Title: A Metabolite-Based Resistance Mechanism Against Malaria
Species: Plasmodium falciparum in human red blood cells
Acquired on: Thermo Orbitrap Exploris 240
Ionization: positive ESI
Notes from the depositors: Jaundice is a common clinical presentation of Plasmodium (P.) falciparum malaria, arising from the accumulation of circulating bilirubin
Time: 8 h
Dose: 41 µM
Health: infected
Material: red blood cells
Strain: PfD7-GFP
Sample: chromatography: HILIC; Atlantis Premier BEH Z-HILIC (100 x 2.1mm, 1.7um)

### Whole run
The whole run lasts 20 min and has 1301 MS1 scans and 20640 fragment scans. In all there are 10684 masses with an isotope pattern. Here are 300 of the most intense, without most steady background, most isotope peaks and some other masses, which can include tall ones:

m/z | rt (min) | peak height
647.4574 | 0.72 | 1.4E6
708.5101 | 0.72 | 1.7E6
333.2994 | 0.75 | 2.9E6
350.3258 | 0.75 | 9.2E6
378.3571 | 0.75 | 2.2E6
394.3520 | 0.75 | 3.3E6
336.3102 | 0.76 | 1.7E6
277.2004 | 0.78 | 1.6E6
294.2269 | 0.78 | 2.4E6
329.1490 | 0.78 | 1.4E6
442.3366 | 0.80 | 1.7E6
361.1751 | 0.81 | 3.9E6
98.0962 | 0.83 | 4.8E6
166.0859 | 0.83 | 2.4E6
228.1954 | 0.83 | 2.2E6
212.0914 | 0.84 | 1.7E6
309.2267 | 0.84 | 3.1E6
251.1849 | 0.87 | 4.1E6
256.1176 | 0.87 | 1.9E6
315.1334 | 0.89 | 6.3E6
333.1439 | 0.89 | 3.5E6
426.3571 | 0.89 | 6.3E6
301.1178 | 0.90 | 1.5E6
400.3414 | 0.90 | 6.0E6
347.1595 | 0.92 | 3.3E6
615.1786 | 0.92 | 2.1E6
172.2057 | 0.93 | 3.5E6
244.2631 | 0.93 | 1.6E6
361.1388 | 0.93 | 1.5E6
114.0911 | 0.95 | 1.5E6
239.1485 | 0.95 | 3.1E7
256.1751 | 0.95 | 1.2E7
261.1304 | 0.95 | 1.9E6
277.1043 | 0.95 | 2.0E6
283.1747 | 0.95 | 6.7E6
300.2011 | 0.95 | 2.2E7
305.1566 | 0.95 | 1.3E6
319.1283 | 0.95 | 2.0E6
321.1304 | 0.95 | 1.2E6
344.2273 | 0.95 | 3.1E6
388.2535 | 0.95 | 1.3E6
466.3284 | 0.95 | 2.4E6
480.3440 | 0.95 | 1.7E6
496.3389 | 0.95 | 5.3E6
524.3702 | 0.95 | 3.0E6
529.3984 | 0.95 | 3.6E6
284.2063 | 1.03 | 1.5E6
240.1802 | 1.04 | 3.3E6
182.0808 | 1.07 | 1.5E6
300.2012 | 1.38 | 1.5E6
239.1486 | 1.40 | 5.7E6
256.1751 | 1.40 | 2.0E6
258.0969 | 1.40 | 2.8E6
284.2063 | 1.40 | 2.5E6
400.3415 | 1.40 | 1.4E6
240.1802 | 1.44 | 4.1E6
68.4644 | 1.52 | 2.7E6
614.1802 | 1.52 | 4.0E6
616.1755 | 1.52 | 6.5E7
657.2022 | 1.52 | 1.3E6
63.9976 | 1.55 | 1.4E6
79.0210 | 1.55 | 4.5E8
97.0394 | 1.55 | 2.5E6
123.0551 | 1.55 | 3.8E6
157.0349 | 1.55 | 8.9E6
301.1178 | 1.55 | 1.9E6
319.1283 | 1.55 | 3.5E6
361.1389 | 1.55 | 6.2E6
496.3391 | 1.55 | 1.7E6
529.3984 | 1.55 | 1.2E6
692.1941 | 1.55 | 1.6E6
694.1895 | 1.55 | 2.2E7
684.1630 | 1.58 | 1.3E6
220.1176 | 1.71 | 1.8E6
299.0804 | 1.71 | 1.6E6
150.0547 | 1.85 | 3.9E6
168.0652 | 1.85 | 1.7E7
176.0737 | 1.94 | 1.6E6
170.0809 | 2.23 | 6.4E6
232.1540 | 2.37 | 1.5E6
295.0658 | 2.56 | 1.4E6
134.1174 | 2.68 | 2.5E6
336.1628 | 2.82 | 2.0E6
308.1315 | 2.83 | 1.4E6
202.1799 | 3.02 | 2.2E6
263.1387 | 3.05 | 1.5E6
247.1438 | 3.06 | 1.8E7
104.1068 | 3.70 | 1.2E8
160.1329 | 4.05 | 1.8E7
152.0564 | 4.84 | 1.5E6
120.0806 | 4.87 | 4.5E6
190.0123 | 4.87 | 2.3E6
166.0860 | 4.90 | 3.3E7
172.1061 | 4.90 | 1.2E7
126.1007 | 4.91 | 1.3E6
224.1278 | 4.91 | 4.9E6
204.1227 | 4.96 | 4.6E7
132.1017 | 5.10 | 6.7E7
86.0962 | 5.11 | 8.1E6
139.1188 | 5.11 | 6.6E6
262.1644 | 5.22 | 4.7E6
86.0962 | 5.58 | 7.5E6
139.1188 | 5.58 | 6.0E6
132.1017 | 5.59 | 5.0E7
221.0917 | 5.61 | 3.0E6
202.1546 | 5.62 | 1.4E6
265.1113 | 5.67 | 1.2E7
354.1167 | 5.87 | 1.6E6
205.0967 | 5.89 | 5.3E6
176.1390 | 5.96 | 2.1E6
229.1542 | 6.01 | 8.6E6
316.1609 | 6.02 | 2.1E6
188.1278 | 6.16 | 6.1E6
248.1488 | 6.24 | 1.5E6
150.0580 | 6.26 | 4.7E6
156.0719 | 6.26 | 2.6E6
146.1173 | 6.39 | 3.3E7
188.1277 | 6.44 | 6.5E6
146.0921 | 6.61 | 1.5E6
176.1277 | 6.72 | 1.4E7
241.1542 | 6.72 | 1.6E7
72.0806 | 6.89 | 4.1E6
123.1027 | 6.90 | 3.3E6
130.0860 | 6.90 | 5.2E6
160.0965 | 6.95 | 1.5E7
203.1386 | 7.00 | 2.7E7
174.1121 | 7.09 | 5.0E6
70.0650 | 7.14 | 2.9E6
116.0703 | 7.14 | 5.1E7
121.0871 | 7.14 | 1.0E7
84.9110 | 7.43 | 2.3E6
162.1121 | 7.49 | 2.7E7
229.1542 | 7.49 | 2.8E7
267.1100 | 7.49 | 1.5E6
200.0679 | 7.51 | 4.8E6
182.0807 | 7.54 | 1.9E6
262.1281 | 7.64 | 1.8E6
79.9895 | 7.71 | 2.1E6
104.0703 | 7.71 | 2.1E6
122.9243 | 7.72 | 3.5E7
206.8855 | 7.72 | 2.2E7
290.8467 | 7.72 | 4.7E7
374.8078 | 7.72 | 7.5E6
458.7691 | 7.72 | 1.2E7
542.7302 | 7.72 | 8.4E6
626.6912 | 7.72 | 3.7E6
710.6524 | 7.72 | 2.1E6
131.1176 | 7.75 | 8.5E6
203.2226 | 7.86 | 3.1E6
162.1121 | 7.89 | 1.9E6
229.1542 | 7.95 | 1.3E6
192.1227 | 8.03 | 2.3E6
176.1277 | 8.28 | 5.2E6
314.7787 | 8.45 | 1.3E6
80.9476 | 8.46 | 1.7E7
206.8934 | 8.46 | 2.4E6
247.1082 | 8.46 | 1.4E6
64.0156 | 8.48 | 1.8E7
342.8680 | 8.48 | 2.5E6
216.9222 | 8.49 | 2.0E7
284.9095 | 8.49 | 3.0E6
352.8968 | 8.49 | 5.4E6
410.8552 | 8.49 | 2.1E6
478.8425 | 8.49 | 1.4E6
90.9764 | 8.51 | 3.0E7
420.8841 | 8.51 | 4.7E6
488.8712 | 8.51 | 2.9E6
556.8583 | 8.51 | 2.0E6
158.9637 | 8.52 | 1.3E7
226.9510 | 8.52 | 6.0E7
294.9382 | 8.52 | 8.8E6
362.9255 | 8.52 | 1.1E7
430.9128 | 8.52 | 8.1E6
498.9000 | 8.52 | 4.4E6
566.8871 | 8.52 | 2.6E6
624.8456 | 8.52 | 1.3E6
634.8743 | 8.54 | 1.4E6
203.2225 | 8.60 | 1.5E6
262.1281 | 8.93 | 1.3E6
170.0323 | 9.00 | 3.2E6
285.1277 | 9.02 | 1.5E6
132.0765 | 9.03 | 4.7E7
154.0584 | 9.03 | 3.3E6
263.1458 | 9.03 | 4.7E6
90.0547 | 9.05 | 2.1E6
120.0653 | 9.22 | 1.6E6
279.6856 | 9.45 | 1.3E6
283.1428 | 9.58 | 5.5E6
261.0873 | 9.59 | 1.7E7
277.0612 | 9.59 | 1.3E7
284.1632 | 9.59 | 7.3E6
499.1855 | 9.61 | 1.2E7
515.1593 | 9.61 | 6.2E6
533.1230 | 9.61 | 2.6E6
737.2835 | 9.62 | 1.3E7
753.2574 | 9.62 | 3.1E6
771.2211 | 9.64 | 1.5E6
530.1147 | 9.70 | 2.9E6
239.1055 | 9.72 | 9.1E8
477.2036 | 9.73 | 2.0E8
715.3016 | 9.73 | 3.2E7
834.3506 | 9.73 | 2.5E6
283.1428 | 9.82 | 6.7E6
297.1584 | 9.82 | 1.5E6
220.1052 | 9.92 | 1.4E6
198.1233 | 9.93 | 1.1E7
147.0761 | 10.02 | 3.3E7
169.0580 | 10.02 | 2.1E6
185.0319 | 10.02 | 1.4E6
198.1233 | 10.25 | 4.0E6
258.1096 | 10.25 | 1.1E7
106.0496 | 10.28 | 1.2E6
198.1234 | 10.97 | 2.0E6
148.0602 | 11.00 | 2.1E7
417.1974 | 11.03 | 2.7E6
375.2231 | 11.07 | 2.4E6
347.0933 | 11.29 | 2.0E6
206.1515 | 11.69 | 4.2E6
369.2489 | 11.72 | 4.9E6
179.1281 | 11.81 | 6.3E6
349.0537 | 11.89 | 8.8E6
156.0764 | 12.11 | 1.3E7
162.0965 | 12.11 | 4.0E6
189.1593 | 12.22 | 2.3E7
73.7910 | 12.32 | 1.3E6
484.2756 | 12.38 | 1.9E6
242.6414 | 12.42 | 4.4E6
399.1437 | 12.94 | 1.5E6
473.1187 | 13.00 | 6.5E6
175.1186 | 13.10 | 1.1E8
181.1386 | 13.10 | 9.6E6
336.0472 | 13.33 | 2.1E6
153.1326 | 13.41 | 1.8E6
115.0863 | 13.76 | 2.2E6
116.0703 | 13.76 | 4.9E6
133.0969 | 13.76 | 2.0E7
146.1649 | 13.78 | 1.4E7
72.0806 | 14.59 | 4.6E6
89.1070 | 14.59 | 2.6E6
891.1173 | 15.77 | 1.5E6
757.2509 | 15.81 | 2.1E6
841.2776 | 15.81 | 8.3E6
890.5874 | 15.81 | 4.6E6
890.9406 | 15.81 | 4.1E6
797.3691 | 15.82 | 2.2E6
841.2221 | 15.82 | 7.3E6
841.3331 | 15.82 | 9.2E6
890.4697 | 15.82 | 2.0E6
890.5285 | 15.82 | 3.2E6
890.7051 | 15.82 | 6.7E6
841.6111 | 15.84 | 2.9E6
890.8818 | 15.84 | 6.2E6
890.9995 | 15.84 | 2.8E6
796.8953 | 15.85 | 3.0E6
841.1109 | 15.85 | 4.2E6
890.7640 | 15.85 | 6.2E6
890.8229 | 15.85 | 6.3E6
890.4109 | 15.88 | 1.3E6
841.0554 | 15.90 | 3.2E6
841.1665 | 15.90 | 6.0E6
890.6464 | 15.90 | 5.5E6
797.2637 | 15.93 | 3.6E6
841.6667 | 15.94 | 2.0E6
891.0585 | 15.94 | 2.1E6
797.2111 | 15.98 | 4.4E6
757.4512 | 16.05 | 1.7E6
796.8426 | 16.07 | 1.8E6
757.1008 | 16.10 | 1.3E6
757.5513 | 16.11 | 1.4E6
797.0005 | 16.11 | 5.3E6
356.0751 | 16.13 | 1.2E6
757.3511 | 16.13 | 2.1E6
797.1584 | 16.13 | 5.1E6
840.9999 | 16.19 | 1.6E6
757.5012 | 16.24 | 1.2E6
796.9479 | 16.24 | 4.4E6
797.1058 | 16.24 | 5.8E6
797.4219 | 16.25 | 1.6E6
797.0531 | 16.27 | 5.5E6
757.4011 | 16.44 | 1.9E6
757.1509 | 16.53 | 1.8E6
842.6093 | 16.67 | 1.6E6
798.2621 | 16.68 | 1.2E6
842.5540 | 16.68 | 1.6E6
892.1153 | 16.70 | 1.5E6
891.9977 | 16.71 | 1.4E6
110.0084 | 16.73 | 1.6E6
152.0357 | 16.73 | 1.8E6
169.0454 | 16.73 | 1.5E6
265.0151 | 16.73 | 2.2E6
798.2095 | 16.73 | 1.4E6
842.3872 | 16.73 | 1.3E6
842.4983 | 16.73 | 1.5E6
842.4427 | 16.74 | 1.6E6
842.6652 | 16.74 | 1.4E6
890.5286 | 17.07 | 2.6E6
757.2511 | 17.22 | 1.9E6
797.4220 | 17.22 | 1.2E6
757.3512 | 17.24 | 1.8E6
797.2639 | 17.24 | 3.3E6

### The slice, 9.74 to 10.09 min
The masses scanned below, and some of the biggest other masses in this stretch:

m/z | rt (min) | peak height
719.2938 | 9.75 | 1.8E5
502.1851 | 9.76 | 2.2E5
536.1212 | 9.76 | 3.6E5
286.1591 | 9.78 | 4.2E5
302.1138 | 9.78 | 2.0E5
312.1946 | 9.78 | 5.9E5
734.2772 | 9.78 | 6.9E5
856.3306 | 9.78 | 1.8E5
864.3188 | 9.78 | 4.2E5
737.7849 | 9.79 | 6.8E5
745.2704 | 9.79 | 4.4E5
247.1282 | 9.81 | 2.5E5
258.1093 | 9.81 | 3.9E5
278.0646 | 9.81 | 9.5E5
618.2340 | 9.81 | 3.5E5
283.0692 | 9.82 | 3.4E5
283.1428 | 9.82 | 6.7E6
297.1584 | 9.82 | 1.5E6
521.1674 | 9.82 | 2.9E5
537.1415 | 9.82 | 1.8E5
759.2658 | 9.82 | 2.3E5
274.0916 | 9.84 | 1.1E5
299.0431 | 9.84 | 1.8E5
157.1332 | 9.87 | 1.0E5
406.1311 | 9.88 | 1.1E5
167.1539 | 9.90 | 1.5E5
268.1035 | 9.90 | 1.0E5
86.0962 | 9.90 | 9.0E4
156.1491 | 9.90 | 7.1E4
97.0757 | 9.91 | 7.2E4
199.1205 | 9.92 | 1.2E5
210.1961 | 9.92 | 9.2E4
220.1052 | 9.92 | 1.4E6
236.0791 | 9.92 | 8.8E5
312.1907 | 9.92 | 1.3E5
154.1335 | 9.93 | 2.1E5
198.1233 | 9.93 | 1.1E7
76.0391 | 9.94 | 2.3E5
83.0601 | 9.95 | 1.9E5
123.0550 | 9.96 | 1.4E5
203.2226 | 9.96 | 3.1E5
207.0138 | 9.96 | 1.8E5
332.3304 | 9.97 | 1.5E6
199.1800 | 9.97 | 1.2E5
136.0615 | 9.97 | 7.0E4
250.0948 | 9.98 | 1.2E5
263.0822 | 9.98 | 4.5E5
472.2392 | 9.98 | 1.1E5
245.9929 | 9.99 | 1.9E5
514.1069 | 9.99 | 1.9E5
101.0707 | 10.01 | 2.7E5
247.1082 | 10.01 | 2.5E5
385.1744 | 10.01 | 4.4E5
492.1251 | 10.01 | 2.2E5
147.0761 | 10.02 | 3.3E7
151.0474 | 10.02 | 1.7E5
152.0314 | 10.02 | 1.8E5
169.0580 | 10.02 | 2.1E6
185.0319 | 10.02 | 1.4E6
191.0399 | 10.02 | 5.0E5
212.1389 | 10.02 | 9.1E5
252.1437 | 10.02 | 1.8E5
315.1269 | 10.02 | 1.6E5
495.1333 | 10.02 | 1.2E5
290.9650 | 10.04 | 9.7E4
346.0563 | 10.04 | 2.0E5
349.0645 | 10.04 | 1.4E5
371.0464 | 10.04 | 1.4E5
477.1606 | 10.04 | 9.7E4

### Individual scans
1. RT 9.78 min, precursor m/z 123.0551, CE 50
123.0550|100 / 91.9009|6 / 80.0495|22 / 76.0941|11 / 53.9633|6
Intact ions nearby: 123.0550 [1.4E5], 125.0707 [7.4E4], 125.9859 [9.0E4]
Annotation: C6H7N2O+; most likely C6H6N2O as [M+H]+. No structure assigned.

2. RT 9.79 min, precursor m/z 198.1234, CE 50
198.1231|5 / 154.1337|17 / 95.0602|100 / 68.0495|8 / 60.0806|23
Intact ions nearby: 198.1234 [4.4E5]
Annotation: Fragments: 154.1337 C8H16N3+, 95.0602 C5H7N2+, 60.0806 C3H10N+. Likely Hercynine, C[N+](C)(C)C(Cc1cnc[nH]1)C(=O)[O-] (C9H15N3O2, [M+H]+). Confidence 0.71.
Possible structures for C9H15N3O2 [M+H]+ (probability): 0.71 Hercynine, C[N+](C)(C)C(Cc1cnc[nH]1)C(=O)[O-]; 0.29 none of these

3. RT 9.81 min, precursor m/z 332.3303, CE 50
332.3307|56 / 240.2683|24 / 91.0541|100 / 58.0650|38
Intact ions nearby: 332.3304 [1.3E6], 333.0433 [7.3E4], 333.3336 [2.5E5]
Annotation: Assigned ions: 240.2683 C16H34N+, 91.0541 C7H7+, 58.0650 C3H8N+. [M]+ of C23H42N: Benzyl-dimethyl-tetradecylammonium, CCCCCCCCCCCCCC[N+](C)(C)Cc1ccccc1, or an isomer much like it. Confidence 0.97.

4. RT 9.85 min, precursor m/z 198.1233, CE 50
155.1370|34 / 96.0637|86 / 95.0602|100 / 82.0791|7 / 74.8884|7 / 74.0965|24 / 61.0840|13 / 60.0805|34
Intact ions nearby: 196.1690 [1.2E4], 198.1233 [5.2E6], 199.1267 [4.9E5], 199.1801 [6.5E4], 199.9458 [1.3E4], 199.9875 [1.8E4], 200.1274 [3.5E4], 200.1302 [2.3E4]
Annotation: Best ion formula, uncertain: C9H16N3O2+. Confidence 0.72.
Possible structures for C9H15N3O2 [M+H]+ (probability): 0.43 Hercynine, C[N+](C)(C)C(Cc1cnc[nH]1)C(=O)[O-]; 0.57 none of these

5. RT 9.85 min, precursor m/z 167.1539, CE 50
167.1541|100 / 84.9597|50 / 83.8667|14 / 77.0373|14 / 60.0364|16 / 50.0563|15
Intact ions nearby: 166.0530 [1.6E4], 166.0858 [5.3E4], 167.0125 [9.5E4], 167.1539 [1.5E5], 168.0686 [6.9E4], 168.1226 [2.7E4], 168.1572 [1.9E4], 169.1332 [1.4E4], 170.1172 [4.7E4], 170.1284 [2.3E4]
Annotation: Best ion formula, uncertain: C10H19N2+.

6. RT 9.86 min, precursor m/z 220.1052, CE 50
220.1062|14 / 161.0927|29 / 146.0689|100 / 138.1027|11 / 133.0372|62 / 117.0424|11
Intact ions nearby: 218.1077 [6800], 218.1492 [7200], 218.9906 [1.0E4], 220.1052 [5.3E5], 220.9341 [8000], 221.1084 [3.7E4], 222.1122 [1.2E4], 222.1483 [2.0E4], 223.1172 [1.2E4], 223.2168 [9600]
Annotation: Appears at about the same time as scan 2, and together they fit one molecule, C9H15N3O2, as [M+H]+ there and [M+Na]+ here. Fragment formulas: 146.0689 C6H9N3Na+, 138.1027 C7H12N3+, 133.0372 C5H6N2NaO+, 117.0424 C5H6N2Na+. Tentatively Hercynine, C[N+](C)(C)C(Cc1cnc[nH]1)C(=O)[O-] (C9H15N3O2, [M+Na]+). Confidence 0.58.
Possible structures for C9H15N3O2 [M+Na]+ (probability): 0.58 Hercynine, C[N+](C)(C)C(Cc1cnc[nH]1)C(=O)[O-]; 0.42 none of these

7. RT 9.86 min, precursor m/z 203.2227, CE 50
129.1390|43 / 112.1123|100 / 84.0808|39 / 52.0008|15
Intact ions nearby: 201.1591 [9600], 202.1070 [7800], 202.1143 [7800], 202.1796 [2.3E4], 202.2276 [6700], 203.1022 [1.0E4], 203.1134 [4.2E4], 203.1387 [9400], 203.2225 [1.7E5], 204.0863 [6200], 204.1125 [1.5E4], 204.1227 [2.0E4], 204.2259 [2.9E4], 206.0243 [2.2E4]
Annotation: Assigned ions: 129.1390 C7H17N2+, 84.0808 C5H10N+. Likely Spermine, NCCCNCCCCNCCCN (C10H26N4, [M+H]+). Some main peaks are unassigned, so the spectrum may be mixed.

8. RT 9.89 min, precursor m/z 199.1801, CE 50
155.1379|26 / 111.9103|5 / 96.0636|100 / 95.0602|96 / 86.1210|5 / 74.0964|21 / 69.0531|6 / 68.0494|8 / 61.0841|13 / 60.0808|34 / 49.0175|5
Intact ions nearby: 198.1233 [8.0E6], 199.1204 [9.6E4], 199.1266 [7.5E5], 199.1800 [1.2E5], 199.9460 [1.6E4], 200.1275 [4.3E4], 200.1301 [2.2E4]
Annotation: Assigned product ions: 95.0602 C5H7N2+, 74.0964 C4H12N+, 60.0808 C3H10N+. Best ion formula, uncertain: C11H23N2O+. Confidence 0.54. The spectrum may be mixed.

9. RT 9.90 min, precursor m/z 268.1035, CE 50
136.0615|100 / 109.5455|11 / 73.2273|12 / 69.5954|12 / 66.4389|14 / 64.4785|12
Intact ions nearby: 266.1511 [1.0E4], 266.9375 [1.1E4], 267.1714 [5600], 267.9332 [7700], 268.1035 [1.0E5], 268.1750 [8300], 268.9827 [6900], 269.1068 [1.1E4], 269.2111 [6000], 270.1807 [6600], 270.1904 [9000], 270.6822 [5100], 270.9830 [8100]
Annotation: The ion is C10H14N5O4+. This scan alone may not settle the call. Confidence 0.95.
Possible structures for C10H13N5O4 [M+H]+ (probability): 0.12 2-(hydroxymethyl)-5-(2-imino-1H-purin-9-yl)oxolane-3,4-diol, N=c1nc2c(c[nH]1)ncn2C1OC(CO)C(O)C1O; 0.05 Adenosine, Nc1ncnc2c1ncn2C1OC(CO)C(O)C1O; 0.04 2-(6-aminopurin-9-yl)oxane-3,4,5-triol, Nc1ncnc2c1ncn2C1OCC(O)C(O)C1O; 0.79 none of these

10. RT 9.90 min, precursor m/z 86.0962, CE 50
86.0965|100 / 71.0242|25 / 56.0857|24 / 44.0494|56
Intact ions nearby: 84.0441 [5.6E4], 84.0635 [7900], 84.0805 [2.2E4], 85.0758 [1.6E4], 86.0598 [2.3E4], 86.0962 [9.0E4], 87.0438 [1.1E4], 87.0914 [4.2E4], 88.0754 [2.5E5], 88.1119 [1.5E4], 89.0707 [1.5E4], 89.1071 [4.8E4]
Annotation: Best ion formula, uncertain: C5H12N+. May be an in-source fragment. Confidence 0.90.

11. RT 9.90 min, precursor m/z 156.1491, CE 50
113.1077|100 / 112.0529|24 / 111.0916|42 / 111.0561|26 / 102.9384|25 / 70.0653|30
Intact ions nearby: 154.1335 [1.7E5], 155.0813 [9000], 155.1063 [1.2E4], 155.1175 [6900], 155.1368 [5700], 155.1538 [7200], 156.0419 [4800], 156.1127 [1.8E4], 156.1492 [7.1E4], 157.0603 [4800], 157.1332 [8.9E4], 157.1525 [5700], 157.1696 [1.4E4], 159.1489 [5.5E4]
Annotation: Assigned ions: 113.1077 C6H13N2+, 111.0916 C6H11N2+, 70.0653 C4H8N+. The ion is C8H18N3+. Confidence 0.99.

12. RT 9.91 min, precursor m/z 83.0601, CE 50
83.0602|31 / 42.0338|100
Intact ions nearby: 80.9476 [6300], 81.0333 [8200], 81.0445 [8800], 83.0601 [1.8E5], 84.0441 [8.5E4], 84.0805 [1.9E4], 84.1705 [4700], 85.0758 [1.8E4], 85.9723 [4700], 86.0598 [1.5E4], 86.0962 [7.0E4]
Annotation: The ion is C4H7N2+. This scan alone may not settle the call. Confidence 0.98.

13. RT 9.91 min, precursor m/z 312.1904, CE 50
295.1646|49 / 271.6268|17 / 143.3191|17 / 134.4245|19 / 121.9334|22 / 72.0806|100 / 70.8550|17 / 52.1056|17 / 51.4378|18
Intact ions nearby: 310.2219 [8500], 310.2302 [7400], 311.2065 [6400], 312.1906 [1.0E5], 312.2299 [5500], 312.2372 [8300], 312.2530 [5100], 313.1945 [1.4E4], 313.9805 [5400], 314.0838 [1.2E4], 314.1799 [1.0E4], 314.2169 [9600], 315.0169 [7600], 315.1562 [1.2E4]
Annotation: Best ion formula, uncertain: C15H26N3O4+. This scan alone may not settle the call. Confidence 0.87.

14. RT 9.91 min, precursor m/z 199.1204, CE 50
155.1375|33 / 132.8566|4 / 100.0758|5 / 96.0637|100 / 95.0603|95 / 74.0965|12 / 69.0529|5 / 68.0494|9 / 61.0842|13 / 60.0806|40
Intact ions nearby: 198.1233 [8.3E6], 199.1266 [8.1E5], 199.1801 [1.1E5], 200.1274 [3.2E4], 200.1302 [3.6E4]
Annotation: Small ions: 95.0603 C5H7N2+, 74.0965 C4H12N+, 68.0494 C4H6N+, 60.0806 C3H10N+. The spectrum may be mixed.

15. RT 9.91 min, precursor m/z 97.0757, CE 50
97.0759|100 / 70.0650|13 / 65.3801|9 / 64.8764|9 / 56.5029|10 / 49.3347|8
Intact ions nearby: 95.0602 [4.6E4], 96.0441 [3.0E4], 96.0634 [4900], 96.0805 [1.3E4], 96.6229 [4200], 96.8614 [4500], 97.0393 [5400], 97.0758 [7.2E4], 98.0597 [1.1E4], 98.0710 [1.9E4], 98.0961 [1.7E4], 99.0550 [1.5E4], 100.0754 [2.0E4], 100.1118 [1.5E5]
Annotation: The ion is C5H9N2+. This scan alone may not settle the call.

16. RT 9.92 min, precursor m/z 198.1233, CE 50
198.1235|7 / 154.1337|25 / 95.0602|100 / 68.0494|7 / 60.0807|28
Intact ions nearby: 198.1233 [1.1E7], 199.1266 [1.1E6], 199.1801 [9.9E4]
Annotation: Fragment formulas: 154.1337 C8H16N3+, 95.0602 C5H7N2+, 68.0494 C4H6N+, 60.0807 C3H10N+. Likely Hercynine, C[N+](C)(C)C(Cc1cnc[nH]1)C(=O)[O-] (C9H15N3O2, [M+H]+). Confidence 0.71. Likely class: Carboxylic acids and derivatives.
Possible structures for C9H15N3O2 [M+H]+ (probability): 0.71 Hercynine, C[N+](C)(C)C(Cc1cnc[nH]1)C(=O)[O-]; 0.29 none of these

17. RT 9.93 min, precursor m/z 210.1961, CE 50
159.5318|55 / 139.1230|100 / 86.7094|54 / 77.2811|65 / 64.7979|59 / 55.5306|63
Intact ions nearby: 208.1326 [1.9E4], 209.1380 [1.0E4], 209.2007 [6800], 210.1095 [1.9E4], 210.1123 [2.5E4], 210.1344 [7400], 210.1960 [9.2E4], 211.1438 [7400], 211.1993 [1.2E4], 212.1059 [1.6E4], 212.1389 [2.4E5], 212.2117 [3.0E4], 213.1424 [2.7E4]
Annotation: The ion is C12H24N3+. This scan alone may not settle the call. Some main peaks are unassigned, so the spectrum may be mixed.

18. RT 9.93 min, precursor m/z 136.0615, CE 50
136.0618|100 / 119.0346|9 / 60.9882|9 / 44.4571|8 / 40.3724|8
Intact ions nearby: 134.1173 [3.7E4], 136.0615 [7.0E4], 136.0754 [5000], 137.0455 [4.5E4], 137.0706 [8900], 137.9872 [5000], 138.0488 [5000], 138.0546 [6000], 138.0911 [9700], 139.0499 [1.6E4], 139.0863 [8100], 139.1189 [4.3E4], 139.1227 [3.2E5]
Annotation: The ion is C5H6N5+. This scan alone may not settle the call.

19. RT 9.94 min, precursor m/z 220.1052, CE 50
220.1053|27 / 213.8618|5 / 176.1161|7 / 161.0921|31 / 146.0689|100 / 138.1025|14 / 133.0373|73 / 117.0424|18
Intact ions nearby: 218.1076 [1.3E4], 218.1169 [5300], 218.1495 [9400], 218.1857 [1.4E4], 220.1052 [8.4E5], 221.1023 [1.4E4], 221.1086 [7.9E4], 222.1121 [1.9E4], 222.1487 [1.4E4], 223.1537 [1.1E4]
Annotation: Elutes with scan 2, and together they fit one molecule, C9H15N3O2, as [M+H]+ there and [M+Na]+ here. Fragment formulas: 146.0689 C6H9N3Na+, 138.1025 C7H12N3+, 133.0373 C5H6N2NaO+, 117.0424 C5H6N2Na+. Tentatively Hercynine, C[N+](C)(C)C(Cc1cnc[nH]1)C(=O)[O-] (C9H15N3O2, [M+Na]+). Confidence 0.58. Likely class: Carboxylic acids and derivatives.
Possible structures for C9H15N3O2 [M+Na]+ (probability): 0.58 Hercynine, C[N+](C)(C)C(Cc1cnc[nH]1)C(=O)[O-]; 0.42 none of these

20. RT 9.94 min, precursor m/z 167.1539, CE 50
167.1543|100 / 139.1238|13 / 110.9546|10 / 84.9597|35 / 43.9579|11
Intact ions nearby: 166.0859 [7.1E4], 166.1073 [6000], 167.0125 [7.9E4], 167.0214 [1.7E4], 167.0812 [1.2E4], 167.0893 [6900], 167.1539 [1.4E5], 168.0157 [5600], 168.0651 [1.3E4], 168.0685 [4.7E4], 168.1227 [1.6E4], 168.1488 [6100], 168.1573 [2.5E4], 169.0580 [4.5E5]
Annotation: Best ion formula, uncertain: C10H19N2+. This scan alone may not settle the call.

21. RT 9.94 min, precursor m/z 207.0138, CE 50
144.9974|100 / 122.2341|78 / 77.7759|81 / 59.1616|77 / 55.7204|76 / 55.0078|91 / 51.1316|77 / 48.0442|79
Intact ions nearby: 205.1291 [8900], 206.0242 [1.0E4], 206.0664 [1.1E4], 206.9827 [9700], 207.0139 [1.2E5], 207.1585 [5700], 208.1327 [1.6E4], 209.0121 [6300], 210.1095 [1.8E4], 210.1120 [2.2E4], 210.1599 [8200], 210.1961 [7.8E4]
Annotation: Best ion formula, uncertain: C5H9KN2NaO3+. Another ion of the same compound would help confirm this. Some main peaks are unassigned, so the spectrum may be mixed.

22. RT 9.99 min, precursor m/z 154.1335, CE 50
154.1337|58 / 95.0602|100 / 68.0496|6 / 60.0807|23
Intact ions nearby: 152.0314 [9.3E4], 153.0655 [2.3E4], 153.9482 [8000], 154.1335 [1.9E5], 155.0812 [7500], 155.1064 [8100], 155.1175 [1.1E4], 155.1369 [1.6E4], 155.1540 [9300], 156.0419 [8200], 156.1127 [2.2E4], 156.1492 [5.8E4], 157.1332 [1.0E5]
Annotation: Comes out with scan 2, which has this ion among its fragments, so it may be a piece formed before the scan. Without that clue: Fragment formulas: 95.0602 C5H7N2+, 60.0807 C3H10N+. The ion is C8H16N3+. May be an in-source fragment. Confidence 1.00.

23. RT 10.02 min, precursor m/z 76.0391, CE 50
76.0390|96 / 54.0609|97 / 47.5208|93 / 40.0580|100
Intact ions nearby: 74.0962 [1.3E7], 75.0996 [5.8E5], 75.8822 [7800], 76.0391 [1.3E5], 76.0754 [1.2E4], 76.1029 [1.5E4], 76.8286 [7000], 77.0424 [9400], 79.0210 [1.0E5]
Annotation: Best ion formula, uncertain: C2H6NO2+. This scan alone may not settle the call. Some main peaks are unassigned, so the spectrum may be mixed.

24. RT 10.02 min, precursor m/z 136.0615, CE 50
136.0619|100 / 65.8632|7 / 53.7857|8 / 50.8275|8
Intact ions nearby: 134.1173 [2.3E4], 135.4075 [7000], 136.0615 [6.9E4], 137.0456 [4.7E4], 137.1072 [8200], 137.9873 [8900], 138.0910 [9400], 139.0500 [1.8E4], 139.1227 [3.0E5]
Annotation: The ion is C5H6N5+. This scan alone may not settle the call.

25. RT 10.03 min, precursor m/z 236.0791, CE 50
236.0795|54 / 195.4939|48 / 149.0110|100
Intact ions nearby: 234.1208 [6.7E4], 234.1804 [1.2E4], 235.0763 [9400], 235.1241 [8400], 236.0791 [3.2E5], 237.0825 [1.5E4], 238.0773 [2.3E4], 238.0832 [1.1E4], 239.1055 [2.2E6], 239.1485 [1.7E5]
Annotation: This mass peaks at the same time as that of scan 2, and the two masses fit one molecule, C9H15N3O2, as [M+H]+ there and [M+K]+ here. Tentatively Hercynine, C[N+](C)(C)C(Cc1cnc[nH]1)C(=O)[O-] (C9H15N3O2, [M+K]+). Confidence 0.65. Likely class: Carboxylic acids and derivatives. Another ion of the same compound would help confirm this.

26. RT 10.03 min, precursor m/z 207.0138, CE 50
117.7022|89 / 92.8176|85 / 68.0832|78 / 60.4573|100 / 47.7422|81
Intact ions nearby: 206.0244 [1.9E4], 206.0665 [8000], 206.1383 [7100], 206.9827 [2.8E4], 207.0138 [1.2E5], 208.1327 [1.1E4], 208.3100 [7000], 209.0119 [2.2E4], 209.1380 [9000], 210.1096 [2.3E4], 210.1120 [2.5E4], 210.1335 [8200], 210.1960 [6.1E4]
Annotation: Best ion formula, uncertain: C5H9KN2NaO3+. Another ion of the same compound would help confirm this. Some main peaks are unassigned, so the spectrum may be mixed.

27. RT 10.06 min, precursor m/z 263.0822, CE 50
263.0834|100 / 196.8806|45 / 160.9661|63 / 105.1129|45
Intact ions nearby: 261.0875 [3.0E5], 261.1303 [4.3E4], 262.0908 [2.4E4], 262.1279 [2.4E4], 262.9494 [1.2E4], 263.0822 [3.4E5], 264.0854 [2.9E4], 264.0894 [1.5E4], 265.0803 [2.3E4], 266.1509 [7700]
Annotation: The ion is C8H20KN2O3S+. Another ion of the same compound would help confirm this.

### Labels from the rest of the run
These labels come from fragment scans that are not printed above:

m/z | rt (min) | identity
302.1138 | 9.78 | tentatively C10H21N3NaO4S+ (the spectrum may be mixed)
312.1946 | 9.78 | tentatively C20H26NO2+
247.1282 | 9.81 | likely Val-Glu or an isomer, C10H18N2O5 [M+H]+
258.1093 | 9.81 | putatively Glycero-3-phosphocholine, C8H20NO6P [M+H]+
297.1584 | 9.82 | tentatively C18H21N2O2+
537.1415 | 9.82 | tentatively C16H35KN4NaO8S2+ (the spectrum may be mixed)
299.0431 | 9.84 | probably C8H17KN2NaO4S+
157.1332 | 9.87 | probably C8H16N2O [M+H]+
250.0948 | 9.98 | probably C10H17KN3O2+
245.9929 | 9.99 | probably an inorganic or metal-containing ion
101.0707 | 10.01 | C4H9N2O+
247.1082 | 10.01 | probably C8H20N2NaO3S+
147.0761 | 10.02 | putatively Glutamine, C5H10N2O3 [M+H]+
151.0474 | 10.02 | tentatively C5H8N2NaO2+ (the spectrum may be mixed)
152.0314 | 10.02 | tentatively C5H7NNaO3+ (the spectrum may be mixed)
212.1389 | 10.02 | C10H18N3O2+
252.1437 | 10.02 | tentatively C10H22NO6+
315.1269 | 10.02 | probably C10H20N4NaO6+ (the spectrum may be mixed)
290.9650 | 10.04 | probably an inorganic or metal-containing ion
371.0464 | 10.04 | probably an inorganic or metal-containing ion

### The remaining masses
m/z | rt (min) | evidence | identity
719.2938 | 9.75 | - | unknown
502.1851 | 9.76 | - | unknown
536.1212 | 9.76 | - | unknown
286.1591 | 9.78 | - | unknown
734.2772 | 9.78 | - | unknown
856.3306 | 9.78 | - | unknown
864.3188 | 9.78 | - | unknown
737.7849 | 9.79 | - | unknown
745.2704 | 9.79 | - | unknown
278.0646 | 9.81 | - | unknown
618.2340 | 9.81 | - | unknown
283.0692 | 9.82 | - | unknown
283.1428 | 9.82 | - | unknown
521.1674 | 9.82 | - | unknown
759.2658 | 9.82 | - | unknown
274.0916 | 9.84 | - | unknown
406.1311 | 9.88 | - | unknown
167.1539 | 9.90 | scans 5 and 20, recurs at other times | tentatively C10H19N2+ (perhaps background, or a peak's tail)
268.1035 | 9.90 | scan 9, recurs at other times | probably C10H14N5O4+ (perhaps background, or a peak's tail)
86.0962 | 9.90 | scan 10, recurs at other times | tentatively C5H12N+ (perhaps background, or a peak's tail)
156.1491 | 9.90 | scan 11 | C8H18N3+
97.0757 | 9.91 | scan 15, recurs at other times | probably C5H9N2+ (perhaps background, or a peak's tail)
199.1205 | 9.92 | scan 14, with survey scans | probably an isotope peak of 198.1233
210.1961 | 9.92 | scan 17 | probably C12H24N3+ (the spectrum may be mixed)
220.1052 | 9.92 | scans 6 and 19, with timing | probably [M+Na]+ of the molecule that gives 198.1233 (likely Hercynine)
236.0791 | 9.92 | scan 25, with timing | probably [M+K]+ of the molecule that gives 198.1233 (likely Hercynine)
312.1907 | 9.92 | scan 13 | tentatively C15H26N3O4+
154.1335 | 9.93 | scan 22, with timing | C8H16N3+, probably an in-source fragment of the molecule that gives 198.1233 (likely Hercynine)
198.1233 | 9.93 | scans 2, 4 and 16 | likely Hercynine, C9H15N3O2 [M+H]+
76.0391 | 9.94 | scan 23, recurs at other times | tentatively C2H6NO2+ (the spectrum may be mixed) (perhaps background, or a peak's tail)
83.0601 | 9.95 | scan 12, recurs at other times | probably C4H7N2+ (perhaps background, or a peak's tail)
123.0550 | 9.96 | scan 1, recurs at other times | probably C6H6N2O [M+H]+ (perhaps background, or a peak's tail)
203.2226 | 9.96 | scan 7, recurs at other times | likely Spermine, C10H26N4 [M+H]+ (the spectrum may be mixed) (perhaps background, or a peak's tail)
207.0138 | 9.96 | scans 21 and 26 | tentatively C5H9KN2NaO3+ (the spectrum may be mixed)
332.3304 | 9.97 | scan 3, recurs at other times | Benzyl-dimethyl-tetradecylammonium or an isomer, C23H42N [M]+, usually a lab contaminant (perhaps background, or a peak's tail)
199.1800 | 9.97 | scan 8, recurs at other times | tentatively C11H23N2O+ (the spectrum may be mixed) (perhaps background, or a peak's tail)
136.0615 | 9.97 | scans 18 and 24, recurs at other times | probably C5H6N5+ (perhaps background, or a peak's tail)
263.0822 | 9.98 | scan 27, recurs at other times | probably C8H20KN2O3S+ (perhaps background, or a peak's tail)
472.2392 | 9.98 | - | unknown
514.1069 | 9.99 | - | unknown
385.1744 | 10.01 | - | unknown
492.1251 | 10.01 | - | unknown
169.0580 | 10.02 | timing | probably [M+Na]+ of the molecule that gives 147.0761 (putatively Glutamine)
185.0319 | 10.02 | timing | probably [M+K]+ of the molecule that gives 147.0761 (putatively Glutamine)
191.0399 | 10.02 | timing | probably [M+2Na-H]+ of the molecule that gives 147.0761 (putatively Glutamine)
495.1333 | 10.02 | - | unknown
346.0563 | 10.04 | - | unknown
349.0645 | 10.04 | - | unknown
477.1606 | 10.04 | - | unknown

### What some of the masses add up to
- At 9.93 min, 4 masses probably come from one molecule, likely Hercynine (C9H15N3O2): 198.1233 [M+H]+, 220.1052 [M+Na]+, 236.0791 [M+K]+ and 154.1335 fragment.
- At 10.02 min, 4 masses probably come from one molecule, putatively Glutamine (C5H10N2O3): 147.0761 [M+H]+, 169.0580 [M+Na]+, 185.0319 [M+K]+ and 191.0399 [M+2Na-H]+.